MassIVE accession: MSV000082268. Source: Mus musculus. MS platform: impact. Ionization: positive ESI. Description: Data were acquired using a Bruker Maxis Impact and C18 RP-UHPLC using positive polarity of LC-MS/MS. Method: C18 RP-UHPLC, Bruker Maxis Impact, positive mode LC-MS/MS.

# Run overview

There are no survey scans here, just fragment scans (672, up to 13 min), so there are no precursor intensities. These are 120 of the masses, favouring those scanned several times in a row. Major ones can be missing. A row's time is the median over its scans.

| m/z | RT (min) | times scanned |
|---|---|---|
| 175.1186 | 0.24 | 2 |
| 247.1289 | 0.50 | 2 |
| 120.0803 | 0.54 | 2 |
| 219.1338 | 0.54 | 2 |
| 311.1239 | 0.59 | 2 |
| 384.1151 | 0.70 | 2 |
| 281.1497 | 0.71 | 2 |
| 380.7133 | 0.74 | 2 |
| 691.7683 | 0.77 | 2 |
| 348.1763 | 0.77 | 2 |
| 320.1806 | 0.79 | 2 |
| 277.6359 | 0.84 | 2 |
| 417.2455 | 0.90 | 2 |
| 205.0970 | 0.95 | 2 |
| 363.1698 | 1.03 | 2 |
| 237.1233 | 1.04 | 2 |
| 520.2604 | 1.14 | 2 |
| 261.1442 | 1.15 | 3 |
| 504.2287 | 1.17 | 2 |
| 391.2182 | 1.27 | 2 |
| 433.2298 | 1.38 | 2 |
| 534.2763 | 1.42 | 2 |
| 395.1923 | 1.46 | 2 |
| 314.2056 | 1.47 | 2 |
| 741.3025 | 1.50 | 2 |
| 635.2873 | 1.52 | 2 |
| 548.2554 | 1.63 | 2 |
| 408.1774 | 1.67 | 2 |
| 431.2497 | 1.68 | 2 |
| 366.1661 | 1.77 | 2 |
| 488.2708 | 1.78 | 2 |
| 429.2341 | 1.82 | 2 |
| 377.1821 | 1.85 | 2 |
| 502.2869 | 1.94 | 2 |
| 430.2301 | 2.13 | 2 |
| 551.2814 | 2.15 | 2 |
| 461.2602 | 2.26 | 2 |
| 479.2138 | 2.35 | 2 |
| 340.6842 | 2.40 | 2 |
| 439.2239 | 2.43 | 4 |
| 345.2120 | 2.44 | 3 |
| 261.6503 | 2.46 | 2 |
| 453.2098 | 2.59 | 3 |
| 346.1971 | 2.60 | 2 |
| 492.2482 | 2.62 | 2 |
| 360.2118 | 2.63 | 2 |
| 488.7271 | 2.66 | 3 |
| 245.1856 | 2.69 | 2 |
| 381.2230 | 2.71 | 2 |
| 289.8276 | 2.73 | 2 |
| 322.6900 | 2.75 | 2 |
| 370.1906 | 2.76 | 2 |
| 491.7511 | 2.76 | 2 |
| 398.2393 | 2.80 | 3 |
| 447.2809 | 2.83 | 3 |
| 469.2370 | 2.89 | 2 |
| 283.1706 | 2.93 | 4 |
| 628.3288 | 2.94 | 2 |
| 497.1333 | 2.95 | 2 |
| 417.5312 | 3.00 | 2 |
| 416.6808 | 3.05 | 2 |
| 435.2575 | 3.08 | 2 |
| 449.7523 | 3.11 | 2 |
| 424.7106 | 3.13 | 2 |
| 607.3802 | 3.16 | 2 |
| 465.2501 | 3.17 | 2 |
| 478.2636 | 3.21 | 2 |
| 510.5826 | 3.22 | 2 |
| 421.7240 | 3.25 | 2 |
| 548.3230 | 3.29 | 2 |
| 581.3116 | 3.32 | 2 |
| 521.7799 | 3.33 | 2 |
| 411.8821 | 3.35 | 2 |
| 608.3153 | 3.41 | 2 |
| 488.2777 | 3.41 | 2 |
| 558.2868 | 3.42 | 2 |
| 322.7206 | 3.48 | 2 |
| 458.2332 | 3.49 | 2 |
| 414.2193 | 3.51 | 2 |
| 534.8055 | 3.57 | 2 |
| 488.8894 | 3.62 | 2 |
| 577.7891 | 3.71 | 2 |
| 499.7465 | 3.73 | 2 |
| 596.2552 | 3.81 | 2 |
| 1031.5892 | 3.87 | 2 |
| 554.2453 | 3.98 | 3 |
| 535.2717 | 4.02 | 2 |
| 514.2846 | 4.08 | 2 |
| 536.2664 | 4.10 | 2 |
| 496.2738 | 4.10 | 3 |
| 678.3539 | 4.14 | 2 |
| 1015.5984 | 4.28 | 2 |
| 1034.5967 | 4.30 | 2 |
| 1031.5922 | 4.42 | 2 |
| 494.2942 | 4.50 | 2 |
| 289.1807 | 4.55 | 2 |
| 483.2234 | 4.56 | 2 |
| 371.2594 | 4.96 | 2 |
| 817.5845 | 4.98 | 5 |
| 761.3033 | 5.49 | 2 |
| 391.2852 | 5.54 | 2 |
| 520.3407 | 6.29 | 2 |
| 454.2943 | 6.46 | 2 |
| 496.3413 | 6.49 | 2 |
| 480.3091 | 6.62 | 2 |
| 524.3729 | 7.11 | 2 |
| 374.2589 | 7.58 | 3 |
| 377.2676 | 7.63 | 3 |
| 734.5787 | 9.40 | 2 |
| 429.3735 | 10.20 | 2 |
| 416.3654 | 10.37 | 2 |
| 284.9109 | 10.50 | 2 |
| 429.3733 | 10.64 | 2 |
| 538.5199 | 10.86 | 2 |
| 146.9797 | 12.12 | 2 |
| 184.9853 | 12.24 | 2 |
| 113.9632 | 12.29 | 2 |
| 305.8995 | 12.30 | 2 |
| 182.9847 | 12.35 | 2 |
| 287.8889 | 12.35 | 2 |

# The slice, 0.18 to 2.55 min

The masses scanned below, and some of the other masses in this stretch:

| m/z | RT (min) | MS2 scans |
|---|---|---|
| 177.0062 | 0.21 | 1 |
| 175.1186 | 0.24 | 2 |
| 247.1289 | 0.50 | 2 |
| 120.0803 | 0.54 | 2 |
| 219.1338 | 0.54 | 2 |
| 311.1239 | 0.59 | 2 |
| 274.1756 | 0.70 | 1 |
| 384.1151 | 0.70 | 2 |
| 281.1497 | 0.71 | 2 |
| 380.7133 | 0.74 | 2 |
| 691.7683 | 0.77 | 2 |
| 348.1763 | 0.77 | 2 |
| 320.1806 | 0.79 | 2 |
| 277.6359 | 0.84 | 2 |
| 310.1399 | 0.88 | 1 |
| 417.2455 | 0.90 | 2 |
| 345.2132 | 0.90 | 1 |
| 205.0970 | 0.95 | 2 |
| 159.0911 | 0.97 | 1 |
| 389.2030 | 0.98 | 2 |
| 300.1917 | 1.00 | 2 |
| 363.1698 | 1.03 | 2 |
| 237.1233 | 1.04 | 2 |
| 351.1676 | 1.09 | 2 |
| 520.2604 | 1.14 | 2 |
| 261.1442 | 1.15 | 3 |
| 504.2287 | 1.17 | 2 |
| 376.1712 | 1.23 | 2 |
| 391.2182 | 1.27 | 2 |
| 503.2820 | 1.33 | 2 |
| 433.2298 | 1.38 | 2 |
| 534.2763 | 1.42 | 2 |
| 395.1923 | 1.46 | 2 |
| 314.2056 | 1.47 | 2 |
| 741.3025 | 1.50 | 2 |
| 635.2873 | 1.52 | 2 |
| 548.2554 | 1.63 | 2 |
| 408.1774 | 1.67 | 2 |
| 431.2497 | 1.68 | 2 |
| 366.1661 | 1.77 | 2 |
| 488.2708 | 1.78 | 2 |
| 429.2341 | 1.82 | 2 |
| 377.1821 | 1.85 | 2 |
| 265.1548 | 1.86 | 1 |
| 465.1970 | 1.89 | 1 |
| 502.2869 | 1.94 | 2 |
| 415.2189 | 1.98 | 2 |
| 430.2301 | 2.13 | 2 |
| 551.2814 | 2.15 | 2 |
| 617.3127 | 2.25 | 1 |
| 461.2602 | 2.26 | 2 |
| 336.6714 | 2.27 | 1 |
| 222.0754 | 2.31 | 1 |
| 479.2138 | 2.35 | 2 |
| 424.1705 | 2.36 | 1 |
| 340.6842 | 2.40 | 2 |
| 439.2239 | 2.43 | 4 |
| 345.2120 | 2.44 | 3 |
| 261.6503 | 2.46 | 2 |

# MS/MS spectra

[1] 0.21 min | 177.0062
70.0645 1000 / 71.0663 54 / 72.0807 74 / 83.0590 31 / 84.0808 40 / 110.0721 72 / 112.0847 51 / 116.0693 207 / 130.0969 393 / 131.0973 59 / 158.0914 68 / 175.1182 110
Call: Ion formula probably C6H6KN2O2+. This ion alone may not settle the call. Much of the strong signal is not assigned to this ion.

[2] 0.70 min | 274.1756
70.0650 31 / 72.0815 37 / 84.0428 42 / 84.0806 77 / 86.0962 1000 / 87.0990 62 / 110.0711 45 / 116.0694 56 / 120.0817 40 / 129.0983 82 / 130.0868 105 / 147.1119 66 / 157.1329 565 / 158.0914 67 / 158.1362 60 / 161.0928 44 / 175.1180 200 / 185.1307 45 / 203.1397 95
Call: C12H24N3O4+; most likely C12H23N3O4 as [M+H]+. No structure assigned.
Chance of each structure for C12H23N3O4 [M+H]+: Ile-Ala-Ala, CCC(C)C(N)C(=O)NC(C)C(=O)NC(C)C(=O)O, p=0.15 | Leu-Ala-Ala, CC(C)CC(N)C(=O)NC(C)C(=O)NC(C)C(=O)O, p=0.11 | other, p=0.74
Peak assignments: 203.1397: C9H19N2O3+ loss of C3H5NO | 161.0928: C6H13N2O3+ | 158.0914: C6H12N3O2+ | 157.1329: C8H17N2O+ | 147.1119: C6H15N2O2+ | 130.0868: C6H12NO2+ | 116.0694: C5H10NO2+ | 110.0711: C5H8N3+ | 86.0962: C5H12N+ | 84.0806: C5H10N+

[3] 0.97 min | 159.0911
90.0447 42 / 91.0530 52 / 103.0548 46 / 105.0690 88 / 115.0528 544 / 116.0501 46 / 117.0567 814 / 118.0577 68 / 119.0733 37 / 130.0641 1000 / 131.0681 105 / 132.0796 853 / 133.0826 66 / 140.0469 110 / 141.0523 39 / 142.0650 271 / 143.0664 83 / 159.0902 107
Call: Ion formula C10H11N2+; adduct and structure open. Likely class: Indoles and derivatives.
Peak assignments: 159.0902: C10H11N2+ precursor | 142.0650: C10H8N+ loss of NH3 | 132.0796: C9H10N+ loss of HCN | 130.0641: C9H8N+ loss of CH3N | 117.0567: C8H7N+• | 116.0501: C8H6N+ loss of C2H5N | 115.0528: C9H7+ loss of CH4N2 | 105.0690: C8H9+ loss of C2H2N2 | 103.0548: C8H7+ loss of C2H4N2 | 91.0530: C7H7+ loss of C3H4N2

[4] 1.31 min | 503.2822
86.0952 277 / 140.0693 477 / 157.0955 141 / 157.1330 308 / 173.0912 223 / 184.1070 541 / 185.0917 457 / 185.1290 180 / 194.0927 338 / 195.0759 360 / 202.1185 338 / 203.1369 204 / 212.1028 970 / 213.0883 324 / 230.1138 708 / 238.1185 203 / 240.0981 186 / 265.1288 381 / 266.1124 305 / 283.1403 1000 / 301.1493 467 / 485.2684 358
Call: C21H39N6O8+; most likely C21H38N6O8 as [M+H]+. No structure assigned.
Chance of each structure for C21H38N6O8 [M+H]+: CC(C)CC(NC(=O)C(C)NC(=O)C(NC(=O)C(N)CCC(N)=O)C(C)O)C(=O)NC(C)C(=O)O (in silico), p=0.13 | other, p=0.87
Peak assignments: 485.2684: C21H37N6O7+ loss of H2O | 301.1493: C12H21N4O5+ | 266.1124: C12H16N3O4+ | 240.0981: C10H14N3O4+ | 238.1185: C11H16N3O3+ | 230.1138: C9H16N3O4+ | 213.0883: C10H9N6+ | 212.1028: C9H14N3O3+ | 202.1185: C8H16N3O3+ | 195.0759: C9H11N2O3+ | 194.0927: C9H12N3O2+ | 185.1290: C9H17N2O2+ | 185.0917: C8H13N2O3+ | 184.1070: C8H14N3O2+ | 173.0912: C7H13N2O3+ | 157.1330: C8H17N2O+ | 86.0952: C5H12N+

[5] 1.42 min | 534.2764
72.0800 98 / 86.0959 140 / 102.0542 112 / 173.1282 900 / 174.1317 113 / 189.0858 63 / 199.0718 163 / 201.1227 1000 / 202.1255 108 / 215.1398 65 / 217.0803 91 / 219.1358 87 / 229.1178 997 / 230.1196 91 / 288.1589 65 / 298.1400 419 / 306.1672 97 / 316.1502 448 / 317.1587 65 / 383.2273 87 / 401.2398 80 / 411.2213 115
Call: C22H40N5O10+; most likely C22H39N5O10 as [M+H]+. No structure assigned.
Chance of each structure for C22H39N5O10 [M+H]+: CC(C)CC(NC(=O)C(CO)NC(=O)C(CCC(=O)O)NC(=O)C(N)C(C)C)C(=O)NC(CO)C(=O)O (in silico), p=0.06 | CCC(C)C(NC(=O)C(CO)NC(=O)C(CCC(=O)O)NC(=O)C(N)C(C)C)C(=O)NC(CO)C(=O)O (in silico), p=0.04 | other, p=0.90
Peak assignments: 317.1587: C15H25O7+ | 316.1502: C13H22N3O6+ | 298.1400: C13H20N3O5+ | 288.1589: C17H22NO3+ | 229.1178: C10H17N2O4+ | 215.1398: C10H19N2O3+ | 201.1227: C9H17N2O3+ | 199.0718: C8H11N2O4+ | 189.0858: C7H13N2O4+ | 173.1282: C8H17N2O2+ | 102.0542: C4H8NO2+ | 86.0959: C5H12N+ | 72.0800: C4H10N+

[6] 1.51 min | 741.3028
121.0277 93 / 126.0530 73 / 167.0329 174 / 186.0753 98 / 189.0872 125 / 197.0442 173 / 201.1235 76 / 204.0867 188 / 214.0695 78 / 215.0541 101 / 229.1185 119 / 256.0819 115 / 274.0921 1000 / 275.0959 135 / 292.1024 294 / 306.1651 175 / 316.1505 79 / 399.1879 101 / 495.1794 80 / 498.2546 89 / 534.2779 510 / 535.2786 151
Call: Formula candidates: C29H49N4O18+, score 0.09. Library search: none.

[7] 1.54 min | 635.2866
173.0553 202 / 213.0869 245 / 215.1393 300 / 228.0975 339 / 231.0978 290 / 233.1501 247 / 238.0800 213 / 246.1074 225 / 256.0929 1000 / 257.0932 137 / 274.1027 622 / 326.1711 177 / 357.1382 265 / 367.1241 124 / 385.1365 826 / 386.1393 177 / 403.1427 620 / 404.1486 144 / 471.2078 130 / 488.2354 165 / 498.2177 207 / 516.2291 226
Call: C25H43N6O13+; most likely C25H42N6O13 as [M+H]+. No structure assigned. Likely class: Polypeptides.
Peak assignments: 516.2291: C21H34N5O10+ | 385.1365: C15H21N4O8+ | 326.1711: C15H24N3O5+ | 274.1027: C10H16N3O6+ | 257.0932: C14H13N2O3+ | 256.0929: C10H14N3O5+ | 246.1074: C9H16N3O5+ | 228.0975: C9H14N3O4+ | 215.1393: C10H19N2O3+ | 173.0553: C6H9N2O4+

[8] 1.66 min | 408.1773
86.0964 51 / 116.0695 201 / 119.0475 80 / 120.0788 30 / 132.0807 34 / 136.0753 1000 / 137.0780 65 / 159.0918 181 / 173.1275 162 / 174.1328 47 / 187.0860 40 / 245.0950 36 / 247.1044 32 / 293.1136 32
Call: C19H26N3O7+; most likely C19H25N3O7 as [M+H]+. No structure assigned. Likely class: Carboxylic acids and derivatives.
Chance of each structure for C19H25N3O7 [M+H]+: NC(CCC(=O)NC(Cc1ccc(O)cc1)C(=O)N1CCCC1C(=O)O)C(=O)O (in silico), p=0.13 | Tyr-Glu-Pro, NC(Cc1ccc(O)cc1)C(=O)NC(CCC(=O)O)C(=O)N1CCCC1C(=O)O, p=0.04 | other, p=0.83
Peak assignments: 187.0860: C11H11N2O+ | 173.1275: C8H17N2O2+ | 159.0918: C10H11N2+ | 136.0753: C8H10NO+ | 116.0695: C5H10NO2+ | 86.0964: C5H12N+

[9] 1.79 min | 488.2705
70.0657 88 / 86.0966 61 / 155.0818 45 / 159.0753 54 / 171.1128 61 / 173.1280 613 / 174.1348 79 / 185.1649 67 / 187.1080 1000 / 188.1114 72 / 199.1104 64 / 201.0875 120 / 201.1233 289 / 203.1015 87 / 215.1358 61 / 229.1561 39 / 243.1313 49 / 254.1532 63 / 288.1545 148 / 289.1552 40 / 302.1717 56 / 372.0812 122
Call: C21H38N5O8+; most likely C21H37N5O8 as [M+H]+. No structure assigned. Likely class: Polypeptides.
Peak assignments: 302.1717: C13H24N3O5+ | 288.1545: C12H22N3O5+ | 254.1532: C17H20NO+ | 203.1015: C8H15N2O4+ | 201.1233: C9H17N2O3+ | 201.0875: C8H13N2O4+ | 199.1104: C14H15O+ | 187.1080: C8H15N2O3+ | 185.1649: C10H21N2O+ | 174.1348: C6H16N5O+ | 173.1280: C8H17N2O2+ | 171.1128: C8H15N2O2+ | 159.0753: C6H11N2O3+ | 155.0818: C7H11N2O2+ | 86.0966: C5H12N+ | 70.0657: C4H8N+

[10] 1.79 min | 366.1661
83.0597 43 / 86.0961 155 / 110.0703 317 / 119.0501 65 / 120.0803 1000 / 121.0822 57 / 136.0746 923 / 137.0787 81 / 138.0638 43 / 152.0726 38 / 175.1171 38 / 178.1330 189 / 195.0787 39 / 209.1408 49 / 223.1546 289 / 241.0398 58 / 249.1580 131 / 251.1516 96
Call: Ion formula probably C17H24N3O6+.
Peak assignments: 249.1580: C14H21N2O2+ | 223.1546: C13H21NO2+• | 178.1330: C10H16N3+ | 136.0746: C8H10NO+ | 119.0501: C8H7O+ | 110.0703: C5H8N3+ | 86.0961: C5H12N+ | 83.0597: C4H7N2+

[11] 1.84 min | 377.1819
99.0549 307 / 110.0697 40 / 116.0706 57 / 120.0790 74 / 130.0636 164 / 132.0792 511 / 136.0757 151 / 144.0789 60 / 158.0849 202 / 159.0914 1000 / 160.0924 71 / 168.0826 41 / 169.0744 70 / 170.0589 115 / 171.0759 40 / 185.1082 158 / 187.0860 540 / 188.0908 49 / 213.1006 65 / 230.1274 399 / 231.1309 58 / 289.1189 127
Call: Low-mass fragments fit 116.0706 C5H10NO2+, 99.0549 C4H7N2O+. No confident formula. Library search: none.

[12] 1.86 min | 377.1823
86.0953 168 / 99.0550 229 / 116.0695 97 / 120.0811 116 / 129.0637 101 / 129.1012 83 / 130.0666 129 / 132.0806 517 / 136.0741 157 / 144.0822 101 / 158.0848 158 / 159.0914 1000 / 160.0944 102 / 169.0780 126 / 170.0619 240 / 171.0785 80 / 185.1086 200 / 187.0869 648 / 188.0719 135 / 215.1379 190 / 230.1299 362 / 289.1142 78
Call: Ion formula probably C18H25N4O5+. This spectrum alone may not be enough to confirm it.
Chance of each structure for C18H24N4O5 [M+H]+: Asn-Pro-Phe, NC(=O)CC(N)C(=O)N1CCCC1C(=O)NC(Cc1ccccc1)C(=O)O, p=0.30 | other, p=0.70
Peak assignments: 215.1379: C10H19N2O3+ | 187.0869: C11H11N2O+ | 159.0914: C10H11N2+ | 136.0741: C6H8N4+• | 132.0806: C9H10N+ | 116.0695: C5H10NO2+ | 99.0550: C4H7N2O+ | 86.0953: C5H12N+

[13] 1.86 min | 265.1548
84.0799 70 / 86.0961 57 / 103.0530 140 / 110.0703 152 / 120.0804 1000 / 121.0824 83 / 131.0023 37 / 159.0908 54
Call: [M+H]+ of C14H20N2O3: Phenylalanylvaline, CC(C)C(NC(=O)C(N)Cc1ccccc1)C(=O)O, or an isomer much like it. Likely class: Carboxylic acids and derivatives.
Peak assignments: 159.0908: C10H11N2+ | 103.0530: C8H7+ | 86.0961: C5H12N+ | 84.0799: C5H10N+

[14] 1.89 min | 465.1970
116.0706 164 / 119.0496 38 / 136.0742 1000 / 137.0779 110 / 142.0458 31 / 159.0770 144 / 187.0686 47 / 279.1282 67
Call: C21H29N4O8+; most likely C21H28N4O8 as [M+H]+. No structure assigned.
Peak assignments: 279.1282: C9H19N4O6+ | 159.0770: C6H11N2O3+ | 116.0706: C5H10NO2+

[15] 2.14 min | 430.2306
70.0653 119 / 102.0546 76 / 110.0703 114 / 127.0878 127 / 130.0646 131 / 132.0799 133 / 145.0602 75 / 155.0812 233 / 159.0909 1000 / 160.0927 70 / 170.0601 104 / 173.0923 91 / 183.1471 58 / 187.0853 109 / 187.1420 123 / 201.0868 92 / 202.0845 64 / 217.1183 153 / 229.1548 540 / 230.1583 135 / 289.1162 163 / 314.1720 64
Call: Low-mass fragments fit 159.0909 C10H11N2+, 145.0602 C5H9N2O3+, 130.0646 C9H8N+, 102.0546 C4H8NO2+, 70.0653 C4H8N+. Commonly read as 159.0909 (tryptophan immonium), though other structures fit. No confident formula. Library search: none.

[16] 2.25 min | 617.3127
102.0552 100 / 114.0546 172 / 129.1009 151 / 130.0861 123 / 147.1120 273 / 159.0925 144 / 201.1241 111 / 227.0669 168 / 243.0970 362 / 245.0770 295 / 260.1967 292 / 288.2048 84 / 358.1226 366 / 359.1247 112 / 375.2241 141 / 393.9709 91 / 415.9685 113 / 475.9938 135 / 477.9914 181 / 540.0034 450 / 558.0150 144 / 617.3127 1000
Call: Low-mass fragments fit 147.1120 C6H15N2O2+, 114.0546 C5H8NO2+, 102.0552 C4H8NO2+. No confident formula. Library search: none.

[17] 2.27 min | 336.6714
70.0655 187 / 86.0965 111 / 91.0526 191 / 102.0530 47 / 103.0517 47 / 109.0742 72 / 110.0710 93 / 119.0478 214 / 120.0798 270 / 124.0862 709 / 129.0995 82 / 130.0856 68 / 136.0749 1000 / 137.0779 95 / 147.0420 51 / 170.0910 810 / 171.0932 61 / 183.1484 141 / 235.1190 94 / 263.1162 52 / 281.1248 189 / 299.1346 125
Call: Low-mass fragments fit 86.0965 C5H12N+, 70.0655 C4H8N+. Commonly read as 70.0655 (proline immonium), though other structures fit. No confident formula. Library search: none.

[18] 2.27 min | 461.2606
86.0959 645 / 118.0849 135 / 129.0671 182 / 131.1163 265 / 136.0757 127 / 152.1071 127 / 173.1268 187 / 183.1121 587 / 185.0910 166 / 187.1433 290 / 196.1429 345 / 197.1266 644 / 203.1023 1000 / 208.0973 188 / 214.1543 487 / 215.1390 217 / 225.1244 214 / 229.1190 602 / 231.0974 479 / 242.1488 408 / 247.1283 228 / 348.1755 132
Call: Ion formula probably C20H37N4O8+.
Chance of each structure for C20H36N4O8 [M+H]+: CC(C)CC(N)C(=O)NC(C(=O)NC(CCC(=O)O)C(=O)NC(C(=O)O)C(C)C)C(C)O (in silico), p=0.11 | CCC(C)C(N)C(=O)NC(C(=O)NC(CCC(=O)O)C(=O)NC(C(=O)O)C(C)C)C(C)O (in silico), p=0.03 | other, p=0.86
Peak assignments: 348.1755: C14H26N3O7+ | 247.1283: C10H19N2O5+ | 242.1488: C11H20N3O3+ | 231.0974: C9H15N2O5+ | 229.1190: C10H17N2O4+ | 225.1244: C11H17N2O3+ | 215.1390: C10H19N2O3+ | 214.1543: C10H20N3O2+ | 208.0973: C11H14NO3+ | 203.1023: C8H15N2O4+ | 197.1266: C10H17N2O2+ | 196.1429: C10H18N3O+ | 187.1433: C9H19N2O2+ | 185.0910: C8H13N2O3+ | 183.1121: C9H15N2O2+ | 173.1268: C8H17N2O2+ | 152.1071: C9H14NO+ | 136.0757: C8H10NO+ | 86.0959: C5H12N+

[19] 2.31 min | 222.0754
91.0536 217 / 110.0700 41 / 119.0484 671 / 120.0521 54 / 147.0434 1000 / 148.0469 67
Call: Ion formula C11H12NO4+; adduct and structure open.
Peak assignments: 147.0434: C9H7O2+ loss of C2H5NO2 | 119.0484: C8H7O+ | 91.0536: C7H7+

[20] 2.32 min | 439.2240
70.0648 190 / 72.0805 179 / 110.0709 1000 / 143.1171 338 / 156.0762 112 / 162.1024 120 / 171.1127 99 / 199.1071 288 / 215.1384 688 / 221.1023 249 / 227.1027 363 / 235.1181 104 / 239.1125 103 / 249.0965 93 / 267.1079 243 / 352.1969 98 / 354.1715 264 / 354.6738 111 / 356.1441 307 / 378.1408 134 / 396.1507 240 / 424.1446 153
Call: Low-mass fragments fit 72.0805 C4H10N+, 70.0648 C4H8N+. Commonly read as 70.0648 (proline immonium), though other structures fit. No confident formula. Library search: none.

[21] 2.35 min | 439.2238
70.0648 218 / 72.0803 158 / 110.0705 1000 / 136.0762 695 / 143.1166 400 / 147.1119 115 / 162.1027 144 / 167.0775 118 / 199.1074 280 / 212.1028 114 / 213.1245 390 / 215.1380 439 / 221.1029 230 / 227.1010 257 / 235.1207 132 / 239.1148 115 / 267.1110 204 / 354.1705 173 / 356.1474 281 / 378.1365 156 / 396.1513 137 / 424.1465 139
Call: Low-mass fragments fit 147.1119 C6H15N2O2+, 136.0762 C8H10NO+, 72.0803 C4H10N+, 70.0648 C4H8N+. Commonly read as 136.0762 (tyrosine immonium), 70.0648 (proline immonium), though other structures fit. No confident formula. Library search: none.

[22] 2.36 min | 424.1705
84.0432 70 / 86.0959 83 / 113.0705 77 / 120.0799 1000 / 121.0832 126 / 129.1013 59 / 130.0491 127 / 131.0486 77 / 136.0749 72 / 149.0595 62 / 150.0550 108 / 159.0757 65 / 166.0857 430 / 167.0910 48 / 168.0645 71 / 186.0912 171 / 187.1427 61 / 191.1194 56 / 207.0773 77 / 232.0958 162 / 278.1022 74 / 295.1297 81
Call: C19H26N3O8+; most likely C19H25N3O8 as [M+H]+. No structure assigned. Likely class: Carboxylic acids and derivatives.
Chance of each structure for C19H25N3O8 [M+H]+: NC(CCC(=O)NC(CCC(=O)NC(Cc1ccccc1)C(=O)O)C(=O)O)C(=O)O (in silico), p=0.17 | NC(CCC(=O)NC(CCC(=O)O)C(=O)NC(Cc1ccccc1)C(=O)O)C(=O)O (in silico), p=0.03 | other, p=0.80
Peak assignments: 295.1297: C14H19N2O5+ | 278.1022: C14H16NO5+ | 232.0958: C13H14NO3+ | 207.0773: C10H11N2O3+ | 187.1427: C9H19N2O2+ | 186.0912: C12H12NO+ | 168.0645: C8H10NO3+ | 166.0857: C9H12NO2+ | 159.0757: C6H11N2O3+ | 150.0550: C8H8NO2+ | 149.0595: C9H9O2+ | 136.0749: C8H10NO+ | 131.0486: C9H7O+ | 130.0491: C5H8NO3+ | 113.0705: C5H9N2O+ | 86.0959: C5H12N+ | 84.0432: C4H6NO+

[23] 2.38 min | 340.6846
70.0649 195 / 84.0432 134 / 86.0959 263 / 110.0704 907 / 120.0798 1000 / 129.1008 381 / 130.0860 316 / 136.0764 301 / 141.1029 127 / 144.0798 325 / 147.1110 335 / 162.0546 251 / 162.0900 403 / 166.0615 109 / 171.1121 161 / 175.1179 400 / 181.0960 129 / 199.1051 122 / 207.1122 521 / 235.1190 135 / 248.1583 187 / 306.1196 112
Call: Low-mass fragments fit 136.0764 C8H10NO+, 86.0959 C5H12N+, 70.0649 C4H8N+. Commonly read as 136.0764 (tyrosine immonium), 86.0959 (leucine or isoleucine immonium), 70.0649 (proline immonium), though other structures fit. No confident formula. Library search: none.

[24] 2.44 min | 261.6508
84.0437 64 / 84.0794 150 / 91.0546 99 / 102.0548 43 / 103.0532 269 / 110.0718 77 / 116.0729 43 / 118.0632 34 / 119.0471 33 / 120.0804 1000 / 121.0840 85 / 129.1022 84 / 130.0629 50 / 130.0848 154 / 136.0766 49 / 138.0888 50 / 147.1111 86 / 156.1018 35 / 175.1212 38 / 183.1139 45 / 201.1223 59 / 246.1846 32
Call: No confident formula. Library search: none.

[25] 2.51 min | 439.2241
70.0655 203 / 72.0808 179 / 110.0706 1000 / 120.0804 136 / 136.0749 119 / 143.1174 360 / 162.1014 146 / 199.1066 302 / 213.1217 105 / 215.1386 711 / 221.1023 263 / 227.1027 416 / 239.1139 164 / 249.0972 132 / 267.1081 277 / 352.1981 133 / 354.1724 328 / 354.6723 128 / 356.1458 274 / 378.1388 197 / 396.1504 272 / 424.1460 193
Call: Low-mass fragments fit 72.0808 C4H10N+, 70.0655 C4H8N+. Commonly read as 70.0655 (proline immonium), though other structures fit. No confident formula. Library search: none.

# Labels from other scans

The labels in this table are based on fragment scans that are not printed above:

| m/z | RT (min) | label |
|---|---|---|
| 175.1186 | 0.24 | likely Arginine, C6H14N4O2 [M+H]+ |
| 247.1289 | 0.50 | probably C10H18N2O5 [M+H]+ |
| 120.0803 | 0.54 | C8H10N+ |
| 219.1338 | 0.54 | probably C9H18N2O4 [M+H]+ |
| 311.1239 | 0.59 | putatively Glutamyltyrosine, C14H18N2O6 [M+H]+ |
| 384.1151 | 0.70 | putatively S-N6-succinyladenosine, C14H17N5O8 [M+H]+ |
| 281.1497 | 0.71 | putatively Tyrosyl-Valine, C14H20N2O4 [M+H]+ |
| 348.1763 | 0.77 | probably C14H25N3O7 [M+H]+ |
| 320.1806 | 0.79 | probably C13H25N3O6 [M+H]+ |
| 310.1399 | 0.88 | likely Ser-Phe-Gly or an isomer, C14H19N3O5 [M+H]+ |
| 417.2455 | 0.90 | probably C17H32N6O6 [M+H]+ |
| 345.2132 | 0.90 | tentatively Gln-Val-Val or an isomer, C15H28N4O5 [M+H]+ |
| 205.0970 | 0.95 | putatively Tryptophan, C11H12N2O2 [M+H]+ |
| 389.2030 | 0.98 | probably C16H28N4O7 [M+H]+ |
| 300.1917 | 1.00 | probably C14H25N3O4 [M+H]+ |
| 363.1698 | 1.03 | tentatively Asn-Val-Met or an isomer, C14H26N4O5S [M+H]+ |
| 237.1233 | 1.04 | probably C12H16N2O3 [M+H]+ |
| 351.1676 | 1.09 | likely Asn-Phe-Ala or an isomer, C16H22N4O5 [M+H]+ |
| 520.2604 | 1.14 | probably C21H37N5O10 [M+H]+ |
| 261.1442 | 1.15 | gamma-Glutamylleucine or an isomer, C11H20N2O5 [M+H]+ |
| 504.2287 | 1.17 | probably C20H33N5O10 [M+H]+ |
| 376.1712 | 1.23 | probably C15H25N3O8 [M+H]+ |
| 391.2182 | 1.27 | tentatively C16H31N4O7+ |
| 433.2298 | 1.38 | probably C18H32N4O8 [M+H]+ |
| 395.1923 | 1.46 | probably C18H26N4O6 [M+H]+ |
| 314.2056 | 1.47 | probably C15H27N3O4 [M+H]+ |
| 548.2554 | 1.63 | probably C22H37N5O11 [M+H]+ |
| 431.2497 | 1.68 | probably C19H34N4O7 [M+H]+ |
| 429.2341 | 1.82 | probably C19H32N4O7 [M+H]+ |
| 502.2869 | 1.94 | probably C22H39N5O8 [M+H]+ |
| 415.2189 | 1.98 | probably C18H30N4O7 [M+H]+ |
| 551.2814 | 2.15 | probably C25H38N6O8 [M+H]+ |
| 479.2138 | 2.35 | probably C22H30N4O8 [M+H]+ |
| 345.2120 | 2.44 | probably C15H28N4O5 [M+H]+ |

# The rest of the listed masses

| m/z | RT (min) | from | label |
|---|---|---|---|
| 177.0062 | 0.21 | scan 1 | tentatively C6H6KN2O2+ (the spectrum may be mixed) |
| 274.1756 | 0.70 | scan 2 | probably C12H23N3O4 [M+H]+ |
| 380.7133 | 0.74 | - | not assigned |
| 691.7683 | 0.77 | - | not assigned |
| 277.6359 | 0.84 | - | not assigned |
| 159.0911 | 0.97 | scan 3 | C10H11N2+ |
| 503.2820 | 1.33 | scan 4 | probably C21H38N6O8 [M+H]+ |
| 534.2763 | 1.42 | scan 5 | probably C22H39N5O10 [M+H]+ |
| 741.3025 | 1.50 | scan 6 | not assigned |
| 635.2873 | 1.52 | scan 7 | probably C25H42N6O13 [M+H]+ |
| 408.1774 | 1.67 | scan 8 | probably C19H25N3O7 [M+H]+ |
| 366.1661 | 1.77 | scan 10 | tentatively C17H24N3O6+ |
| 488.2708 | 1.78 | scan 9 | probably C21H37N5O8 [M+H]+ |
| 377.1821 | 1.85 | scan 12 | tentatively C18H25N4O5+ |
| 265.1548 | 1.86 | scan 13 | Phenylalanylvaline or an isomer, C14H20N2O3 [M+H]+ |
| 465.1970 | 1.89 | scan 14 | probably C21H28N4O8 [M+H]+ |
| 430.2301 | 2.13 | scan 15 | not assigned |
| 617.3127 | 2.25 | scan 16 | not assigned |
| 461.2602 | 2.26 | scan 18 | tentatively C20H37N4O8+ |
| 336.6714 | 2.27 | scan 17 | not assigned |
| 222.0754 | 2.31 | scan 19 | C11H12NO4+ |
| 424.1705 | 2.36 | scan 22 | probably C19H25N3O8 [M+H]+ |
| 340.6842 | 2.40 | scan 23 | not assigned |
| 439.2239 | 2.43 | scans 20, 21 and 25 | not assigned |
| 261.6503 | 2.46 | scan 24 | not assigned |